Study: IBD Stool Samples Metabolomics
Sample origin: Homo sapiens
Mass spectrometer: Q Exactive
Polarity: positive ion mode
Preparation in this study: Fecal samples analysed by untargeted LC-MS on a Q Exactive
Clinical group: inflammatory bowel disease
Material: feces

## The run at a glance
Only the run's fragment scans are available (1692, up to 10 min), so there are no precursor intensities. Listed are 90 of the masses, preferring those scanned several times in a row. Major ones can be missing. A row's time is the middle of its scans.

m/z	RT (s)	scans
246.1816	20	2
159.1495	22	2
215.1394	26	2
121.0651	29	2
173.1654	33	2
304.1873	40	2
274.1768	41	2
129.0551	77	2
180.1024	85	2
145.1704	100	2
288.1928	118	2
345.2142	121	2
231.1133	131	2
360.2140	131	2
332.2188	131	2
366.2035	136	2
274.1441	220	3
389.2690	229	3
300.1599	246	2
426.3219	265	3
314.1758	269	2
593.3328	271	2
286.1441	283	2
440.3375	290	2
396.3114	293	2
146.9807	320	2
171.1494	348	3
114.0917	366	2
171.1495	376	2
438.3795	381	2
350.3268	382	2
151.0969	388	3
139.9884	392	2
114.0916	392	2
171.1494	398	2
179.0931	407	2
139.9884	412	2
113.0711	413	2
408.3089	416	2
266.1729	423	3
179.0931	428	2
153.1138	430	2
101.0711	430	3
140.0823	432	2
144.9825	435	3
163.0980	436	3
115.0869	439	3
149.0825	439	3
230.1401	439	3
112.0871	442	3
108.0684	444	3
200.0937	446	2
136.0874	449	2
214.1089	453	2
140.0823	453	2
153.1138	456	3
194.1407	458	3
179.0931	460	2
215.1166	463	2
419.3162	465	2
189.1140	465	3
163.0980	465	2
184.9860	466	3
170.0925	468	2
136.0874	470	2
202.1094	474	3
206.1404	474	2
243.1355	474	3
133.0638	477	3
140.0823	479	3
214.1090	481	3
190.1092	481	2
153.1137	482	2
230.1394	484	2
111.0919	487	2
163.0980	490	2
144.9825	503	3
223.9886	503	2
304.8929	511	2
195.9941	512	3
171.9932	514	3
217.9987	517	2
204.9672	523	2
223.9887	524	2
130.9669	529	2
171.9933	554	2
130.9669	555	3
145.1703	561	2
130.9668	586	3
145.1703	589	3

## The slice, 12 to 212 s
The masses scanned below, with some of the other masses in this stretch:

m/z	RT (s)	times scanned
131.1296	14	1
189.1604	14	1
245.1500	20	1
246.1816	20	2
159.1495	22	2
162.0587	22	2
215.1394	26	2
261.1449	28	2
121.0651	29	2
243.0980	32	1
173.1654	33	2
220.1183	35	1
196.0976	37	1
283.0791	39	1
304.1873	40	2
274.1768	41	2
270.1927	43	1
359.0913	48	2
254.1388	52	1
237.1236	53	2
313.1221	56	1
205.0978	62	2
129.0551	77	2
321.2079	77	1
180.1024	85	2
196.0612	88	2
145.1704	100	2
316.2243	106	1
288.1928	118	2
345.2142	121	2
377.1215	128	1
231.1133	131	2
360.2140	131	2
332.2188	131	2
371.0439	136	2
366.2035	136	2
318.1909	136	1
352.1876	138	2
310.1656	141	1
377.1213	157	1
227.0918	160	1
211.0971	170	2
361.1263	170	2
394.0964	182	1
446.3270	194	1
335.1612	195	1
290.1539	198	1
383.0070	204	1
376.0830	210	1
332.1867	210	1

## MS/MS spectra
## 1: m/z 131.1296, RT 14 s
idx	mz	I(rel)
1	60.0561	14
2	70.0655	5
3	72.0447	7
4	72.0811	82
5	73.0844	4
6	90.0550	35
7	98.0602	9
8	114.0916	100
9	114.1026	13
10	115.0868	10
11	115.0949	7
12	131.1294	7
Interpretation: Ion C5H15N4+, likely [M+H]+ of C5H14N4; structure open. Some main peaks are unassigned, so the spectrum may be mixed.

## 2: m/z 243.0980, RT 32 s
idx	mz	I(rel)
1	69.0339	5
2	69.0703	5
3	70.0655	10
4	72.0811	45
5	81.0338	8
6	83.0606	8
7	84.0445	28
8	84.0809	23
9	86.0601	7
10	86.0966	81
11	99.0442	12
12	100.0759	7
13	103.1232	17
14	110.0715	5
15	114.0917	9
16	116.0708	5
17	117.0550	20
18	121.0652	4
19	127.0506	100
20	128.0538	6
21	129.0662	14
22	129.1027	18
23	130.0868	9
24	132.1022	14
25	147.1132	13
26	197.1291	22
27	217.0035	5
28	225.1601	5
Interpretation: Tentatively Thymidine, Cc1cn(C2CC(O)C(CO)O2)c(=O)[nH]c1=O (C10H14N2O5, [M+H]+). Class: Pyrimidine nucleosides.
Annotated peaks: 69.0339: C4H5O+ | 69.0703: C5H9+ | 70.0655: C4H8N+ | 72.0811: C4H10N+ | 81.0338: C5H5O+ | 83.0606: C4H7N2+ | 84.0445: C4H6NO+ | 84.0809: C5H10N+ | 86.0601: C4H8NO+ | 86.0966: C5H12N+ | 99.0442: C5H7O2+ | 100.0759: C5H10NO+ | 114.0917: C6H12NO+ | 116.0708: C5H10NO2+ | 117.0550: C5H9O3+ | 121.0652: C8H9O+ | 127.0506: C5H7N2O2+ | 129.0662: C5H9N2O2+ | 129.1027: C6H13N2O+ | 130.0868: C6H12NO2+
Structure candidates for C10H14N2O5 [M+H]+, most likely first: Thymidine, Cc1cn(C2CC(O)C(CO)O2)c(=O)[nH]c1=O: 67% | none of these: 33%

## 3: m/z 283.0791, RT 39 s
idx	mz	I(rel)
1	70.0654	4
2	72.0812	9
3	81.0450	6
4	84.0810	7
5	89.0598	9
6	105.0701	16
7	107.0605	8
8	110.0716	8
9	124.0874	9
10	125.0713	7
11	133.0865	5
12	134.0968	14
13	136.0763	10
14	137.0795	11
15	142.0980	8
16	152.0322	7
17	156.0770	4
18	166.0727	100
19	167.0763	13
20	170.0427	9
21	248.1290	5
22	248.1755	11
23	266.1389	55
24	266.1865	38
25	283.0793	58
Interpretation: Best ion formula, uncertain: C11H16NaO7+. This ion alone may not settle the call. Some main peaks are unassigned, so the spectrum may be mixed.

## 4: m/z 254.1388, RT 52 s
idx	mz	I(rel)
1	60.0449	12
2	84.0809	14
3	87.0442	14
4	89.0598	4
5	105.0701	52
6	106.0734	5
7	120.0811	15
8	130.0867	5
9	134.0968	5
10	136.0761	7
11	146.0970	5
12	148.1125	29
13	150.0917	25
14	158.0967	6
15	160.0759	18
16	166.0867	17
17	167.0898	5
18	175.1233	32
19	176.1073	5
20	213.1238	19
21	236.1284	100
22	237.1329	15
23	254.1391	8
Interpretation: Ion C13H20NO4+, likely [M+H]+ of C13H19NO4; structure open.
Annotated peaks: 60.0449: C2H6NO+ | 84.0809: C5H10N+ | 87.0442: C4H7O2+ | 89.0598: C4H9O2+ | 105.0701: C8H9+ | 120.0811: C8H10N+ | 130.0867: C6H12NO2+ | 134.0968: C9H12N+ | 136.0761: C8H10NO+ | 146.0970: C10H12N+ | 148.1125: C10H14N+ | 150.0917: C9H12NO+ | 158.0967: C11H12N+ | 160.0759: C10H10NO+ | 166.0867: C9H12NO2+ loss of C4H8O2 | 176.1073: C11H14NO+ loss of C2H6O3 | 236.1284: C13H18NO3+ loss of H2O | 254.1391: C13H20NO4+ (precursor)

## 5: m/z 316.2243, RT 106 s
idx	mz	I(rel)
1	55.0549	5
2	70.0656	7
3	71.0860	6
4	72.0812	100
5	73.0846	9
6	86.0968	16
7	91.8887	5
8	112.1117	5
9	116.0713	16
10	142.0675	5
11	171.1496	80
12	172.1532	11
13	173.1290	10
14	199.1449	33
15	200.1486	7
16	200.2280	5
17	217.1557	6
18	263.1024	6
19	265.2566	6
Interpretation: [M+H]+ of C15H29N3O4; probably CC(C)C(N)C(=O)NC(C(=O)NC(C(=O)O)C(C)C)C(C)C or a near isomer. Class: Polypeptides.
Annotated peaks: 55.0549: C4H7+ | 70.0656: C4H8N+ | 71.0860: C5H11+ | 72.0812: C4H10N+ | 86.0968: C5H12N+ | 112.1117: C7H14N+ | 116.0713: C5H10NO2+ | 171.1496: C9H19N2O+ | 173.1290: C8H17N2O2+ | 199.1449: C10H19N2O2+ | 217.1557: C10H21N2O3+ loss of C5H9NO

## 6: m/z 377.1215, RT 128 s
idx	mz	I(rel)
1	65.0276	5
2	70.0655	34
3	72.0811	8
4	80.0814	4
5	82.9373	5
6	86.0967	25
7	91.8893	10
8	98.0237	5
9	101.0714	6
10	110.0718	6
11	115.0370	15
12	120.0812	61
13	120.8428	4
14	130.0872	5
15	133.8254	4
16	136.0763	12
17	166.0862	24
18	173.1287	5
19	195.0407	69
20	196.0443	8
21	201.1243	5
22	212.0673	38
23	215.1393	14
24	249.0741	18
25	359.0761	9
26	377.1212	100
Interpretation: By mass alone: 173.1287 C8H17N2O2+, 136.0763 C8H10NO+, 120.0812 C8H10N+, 110.0718 C5H8N3+, 101.0714 C4H9N2O+, 98.0237 C4H4NO2+, 86.0967 C5H12N+, 72.0811 C4H10N+, 70.0655 C4H8N+. Often a marker: 136.0763 (tyrosine immonium), 120.0812 (phenylalanine immonium), 86.0967 (leucine or isoleucine immonium); isomers are possible.

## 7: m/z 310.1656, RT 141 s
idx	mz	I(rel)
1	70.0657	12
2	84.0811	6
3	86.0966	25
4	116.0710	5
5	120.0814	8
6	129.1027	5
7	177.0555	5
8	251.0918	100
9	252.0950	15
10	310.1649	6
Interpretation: Tentatively Sinapine, COc1cc(C=CC(=O)OCC[N+](C)(C)C)cc(OC)c1O (C16H24NO5, [M]+). Class: Cinnamic acids and derivatives.
Annotated peaks: 70.0657: C4H8N+ | 84.0811: C5H10N+ | 86.0966: C5H12N+ | 116.0710: C5H10NO2+ | 120.0814: C8H10N+ | 177.0555: C10H9O3+ | 251.0918: C13H15O5+ loss of C3H9N | 310.1649: C16H24NO5+ (precursor)
Structure candidates for C16H24NO5 [M]+, most likely first: Sinapine, COc1cc(C=CC(=O)OCC[N+](C)(C)C)cc(OC)c1O: 63% | COc1cc(C=CC(=O)OCC[N+](C)(C)C)c(OC)cc1O: 5% | none of these: 32%

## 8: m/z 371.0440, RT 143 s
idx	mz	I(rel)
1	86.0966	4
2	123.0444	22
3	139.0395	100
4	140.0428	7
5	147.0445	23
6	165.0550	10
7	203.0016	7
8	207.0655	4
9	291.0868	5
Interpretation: Ion C15H15O9S+, likely [M+H]+ of C15H14O9S; structure open. Class: Flavonoids.
Annotated peaks: 123.0444: C7H7O2+ | 139.0395: C7H7O3+ | 147.0445: C9H7O2+ | 165.0550: C9H9O3+ | 203.0016: C7H7O5S+ | 207.0655: C11H11O4+ | 291.0868: C15H15O6+ loss of SO3
Structure candidates for C15H14O9S [M+H]+, most likely first: Catechin 3'-sulfate, O=S(=O)(O)Oc1cc(C2Oc3cc(O)cc(O)c3CC2O)ccc1O: 6% | Catechin 4'-sulfate, O=S(=O)(O)Oc1ccc(C2Oc3cc(O)cc(O)c3CC2O)cc1O: 4% | none of these: 90%

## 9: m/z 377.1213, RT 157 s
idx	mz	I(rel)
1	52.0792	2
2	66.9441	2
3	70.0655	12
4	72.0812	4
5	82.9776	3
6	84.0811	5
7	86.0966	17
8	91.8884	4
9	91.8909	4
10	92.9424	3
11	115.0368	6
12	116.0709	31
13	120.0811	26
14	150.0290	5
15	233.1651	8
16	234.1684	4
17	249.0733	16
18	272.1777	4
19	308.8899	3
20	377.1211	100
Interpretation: By mass alone: 120.0811 C8H10N+, 116.0709 C5H10NO2+, 86.0966 C5H12N+, 84.0811 C5H10N+, 72.0812 C4H10N+, 70.0655 C4H8N+. Often a marker: 120.0811 (phenylalanine immonium), 86.0966 (leucine or isoleucine immonium), 84.0811 (lysine or pipecolate immonium); isomers are possible.

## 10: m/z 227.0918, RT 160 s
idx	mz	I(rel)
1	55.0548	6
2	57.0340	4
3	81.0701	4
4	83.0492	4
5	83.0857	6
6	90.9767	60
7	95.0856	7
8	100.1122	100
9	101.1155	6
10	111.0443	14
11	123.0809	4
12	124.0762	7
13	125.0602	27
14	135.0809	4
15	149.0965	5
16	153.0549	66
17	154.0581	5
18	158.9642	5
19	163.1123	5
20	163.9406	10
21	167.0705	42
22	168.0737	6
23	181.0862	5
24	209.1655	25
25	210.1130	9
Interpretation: Best ion formula, uncertain: C11H15O5+.

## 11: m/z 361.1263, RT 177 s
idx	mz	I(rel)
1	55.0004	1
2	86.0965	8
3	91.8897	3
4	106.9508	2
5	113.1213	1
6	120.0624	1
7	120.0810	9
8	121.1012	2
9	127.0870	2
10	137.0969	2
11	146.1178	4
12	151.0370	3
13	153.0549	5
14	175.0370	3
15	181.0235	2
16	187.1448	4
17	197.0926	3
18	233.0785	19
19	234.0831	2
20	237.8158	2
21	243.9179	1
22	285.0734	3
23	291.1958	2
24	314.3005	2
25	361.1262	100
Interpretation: By mass alone: 153.0549 C8H9O3+, 146.1178 C7H16NO2+, 137.0969 C9H13O+, 127.0870 C6H11N2O+, 121.1012 C9H13+, 120.0810 C8H10N+, 86.0965 C5H12N+. Often a marker: 120.0810 (phenylalanine immonium), 86.0965 (leucine or isoleucine immonium); isomers are possible. Candidate ion formulas, none certain: C15H17N6O5+ 0.28.

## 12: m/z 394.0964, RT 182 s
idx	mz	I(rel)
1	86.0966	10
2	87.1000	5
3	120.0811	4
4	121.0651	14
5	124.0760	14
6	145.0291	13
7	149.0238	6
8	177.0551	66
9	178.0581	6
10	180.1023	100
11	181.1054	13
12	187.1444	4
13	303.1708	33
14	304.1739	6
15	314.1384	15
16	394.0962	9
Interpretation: By mass alone: 124.0760 C7H10NO+, 121.0651 C8H9O+, 86.0966 C5H12N+.

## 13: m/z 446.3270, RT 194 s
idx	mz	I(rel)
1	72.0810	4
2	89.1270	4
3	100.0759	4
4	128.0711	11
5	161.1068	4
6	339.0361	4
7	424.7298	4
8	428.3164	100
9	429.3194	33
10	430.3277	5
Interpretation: Composition C27H44NO4+; not identified further. A better scan would help confirm this.
Annotated peaks: 72.0810: C4H10N+ | 100.0759: C5H10NO+ | 128.0711: C6H10NO2+ | 428.3164: C27H42NO3+ loss of H2O

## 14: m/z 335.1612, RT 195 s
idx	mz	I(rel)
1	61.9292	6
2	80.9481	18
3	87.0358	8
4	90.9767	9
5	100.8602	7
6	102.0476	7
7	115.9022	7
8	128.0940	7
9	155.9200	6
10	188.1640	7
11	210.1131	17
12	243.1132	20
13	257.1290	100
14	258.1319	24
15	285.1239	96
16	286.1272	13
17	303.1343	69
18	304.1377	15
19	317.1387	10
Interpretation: Best ion formula, uncertain: C17H23N2O5+. A better scan would help confirm this.
Annotated peaks: 210.1131: C11H16NO3+ | 243.1132: C14H15N2O2+ loss of C3H8O3 | 257.1290: C15H17N2O2+ loss of C2H6O3 | 285.1239: C16H17N2O3+ | 303.1343: C16H19N2O4+ loss of CH4O

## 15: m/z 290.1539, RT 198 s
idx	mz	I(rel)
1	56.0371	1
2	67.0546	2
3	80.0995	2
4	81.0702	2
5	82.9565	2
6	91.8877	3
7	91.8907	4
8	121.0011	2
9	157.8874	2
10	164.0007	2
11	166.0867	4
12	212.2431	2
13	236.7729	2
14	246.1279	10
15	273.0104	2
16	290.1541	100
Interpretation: By mass alone: 81.0702 C6H9+, 67.0546 C5H7+.

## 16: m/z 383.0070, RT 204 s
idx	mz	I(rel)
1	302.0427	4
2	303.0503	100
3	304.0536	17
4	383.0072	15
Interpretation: Ion C15H11O10S+, likely [M+H]+ of C15H10O10S; structure open. Class: Flavonoids.
Annotated peaks: 303.0503: C15H11O7+ loss of SO3 | 383.0072: C15H11O10S+ (precursor)
Structure candidates for C15H10O10S [M+H]+, most likely first: Quercetin 3-O-sulfate, O=c1c(OS(=O)(=O)O)c(-c2ccc(O)c(O)c2)oc2cc(O)cc(O)c12: 43% | O=c1c(O)c(-c2ccc(OS(=O)(=O)O)c(O)c2)oc2cc(O)cc(O)c12: 12% | quercetin 3'-sulfate, O=c1c(O)c(-c2ccc(O)c(OS(=O)(=O)O)c2)oc2cc(O)cc(O)c12: 6% | Quercetin 7-O-sulfate, O=c1c(O)c(-c2ccc(O)c(O)c2)oc2cc(OS(=O)(=O)O)cc(O)c12: 3% | none of these: 36%

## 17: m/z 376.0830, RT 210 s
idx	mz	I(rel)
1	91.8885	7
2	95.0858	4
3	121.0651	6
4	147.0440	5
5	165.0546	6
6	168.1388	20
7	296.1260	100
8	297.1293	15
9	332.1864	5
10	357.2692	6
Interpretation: Best ion formula, uncertain: C16H19NNaO6S+.
Annotated peaks: 95.0858: C7H11+ | 121.0651: C8H9O+ | 147.0440: C9H7O2+ | 165.0546: C9H9O3+ | 296.1260: C16H19NNaO3+ loss of SO3

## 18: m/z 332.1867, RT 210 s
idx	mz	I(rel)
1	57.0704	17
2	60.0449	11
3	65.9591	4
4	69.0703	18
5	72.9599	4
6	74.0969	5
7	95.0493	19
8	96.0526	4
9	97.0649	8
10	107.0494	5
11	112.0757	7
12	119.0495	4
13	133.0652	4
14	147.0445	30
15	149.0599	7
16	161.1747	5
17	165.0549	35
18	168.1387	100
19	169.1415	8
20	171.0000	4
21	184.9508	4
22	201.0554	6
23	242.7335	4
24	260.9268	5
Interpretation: Best ion formula, uncertain: C19H26NO4+.
Annotated peaks: 57.0704: C4H9+ | 60.0449: C2H6NO+ | 69.0703: C5H9+ | 74.0969: C4H12N+ | 95.0493: C6H7O+ | 97.0649: C6H9O+ | 107.0494: C7H7O+ | 112.0757: C6H10NO+ | 119.0495: C8H7O+ | 133.0652: C9H9O+ | 147.0445: C9H7O2+ | 149.0599: C9H9O2+ | 165.0549: C9H9O3+ | 168.1387: C10H18NO+ | 201.0554: C12H9O3+

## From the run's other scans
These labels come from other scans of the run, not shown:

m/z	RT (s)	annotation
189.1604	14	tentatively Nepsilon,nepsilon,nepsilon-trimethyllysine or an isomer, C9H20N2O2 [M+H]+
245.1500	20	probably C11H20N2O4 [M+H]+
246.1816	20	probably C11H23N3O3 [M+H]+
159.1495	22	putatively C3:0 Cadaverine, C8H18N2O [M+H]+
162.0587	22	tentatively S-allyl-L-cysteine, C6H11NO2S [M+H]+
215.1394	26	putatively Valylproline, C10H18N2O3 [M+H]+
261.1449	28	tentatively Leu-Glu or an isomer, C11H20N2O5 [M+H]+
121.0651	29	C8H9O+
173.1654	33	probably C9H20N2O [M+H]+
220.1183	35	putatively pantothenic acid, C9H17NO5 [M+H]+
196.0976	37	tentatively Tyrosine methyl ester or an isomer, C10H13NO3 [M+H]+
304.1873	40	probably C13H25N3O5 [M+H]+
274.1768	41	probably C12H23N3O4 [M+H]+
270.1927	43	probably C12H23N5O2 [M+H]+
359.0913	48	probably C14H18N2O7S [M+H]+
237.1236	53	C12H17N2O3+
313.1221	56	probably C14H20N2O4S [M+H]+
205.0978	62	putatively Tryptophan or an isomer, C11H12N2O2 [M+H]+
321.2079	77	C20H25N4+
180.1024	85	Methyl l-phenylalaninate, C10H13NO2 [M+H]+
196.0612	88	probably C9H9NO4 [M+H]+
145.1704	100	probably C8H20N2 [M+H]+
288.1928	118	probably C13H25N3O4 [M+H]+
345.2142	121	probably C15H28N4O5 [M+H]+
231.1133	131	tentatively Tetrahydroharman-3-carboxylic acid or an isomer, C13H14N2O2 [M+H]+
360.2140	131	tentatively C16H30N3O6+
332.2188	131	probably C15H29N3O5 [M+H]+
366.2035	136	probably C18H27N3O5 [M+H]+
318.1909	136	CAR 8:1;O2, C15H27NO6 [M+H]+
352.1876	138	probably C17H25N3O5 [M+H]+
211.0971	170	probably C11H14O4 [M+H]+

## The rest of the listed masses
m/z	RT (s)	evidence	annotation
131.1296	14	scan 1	probably C5H14N4 [M+H]+ (the spectrum may be mixed)
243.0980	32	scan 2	tentatively Thymidine, C10H14N2O5 [M+H]+
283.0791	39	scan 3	tentatively C11H16NaO7+ (the spectrum may be mixed)
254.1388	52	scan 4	probably C13H19NO4 [M+H]+
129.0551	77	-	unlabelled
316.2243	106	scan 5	likely CC(C)C(N)C(=O)NC(C(=O)NC(C(=O)O)C(C)C)C(C)C or an isomer, C15H29N3O4 [M+H]+
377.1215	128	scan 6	unlabelled
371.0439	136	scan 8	probably C15H14O9S [M+H]+
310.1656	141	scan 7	tentatively Sinapine, C16H24NO5 [M]+
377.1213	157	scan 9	unlabelled
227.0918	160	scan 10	tentatively C11H15O5+
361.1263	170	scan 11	unlabelled
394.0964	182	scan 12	unlabelled
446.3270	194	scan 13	probably C27H44NO4+
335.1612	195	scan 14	tentatively C17H23N2O5+
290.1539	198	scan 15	unlabelled
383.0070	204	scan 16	probably C15H10O10S [M+H]+
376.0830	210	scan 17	tentatively C16H19NNaO6S+
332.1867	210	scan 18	tentatively C19H26NO4+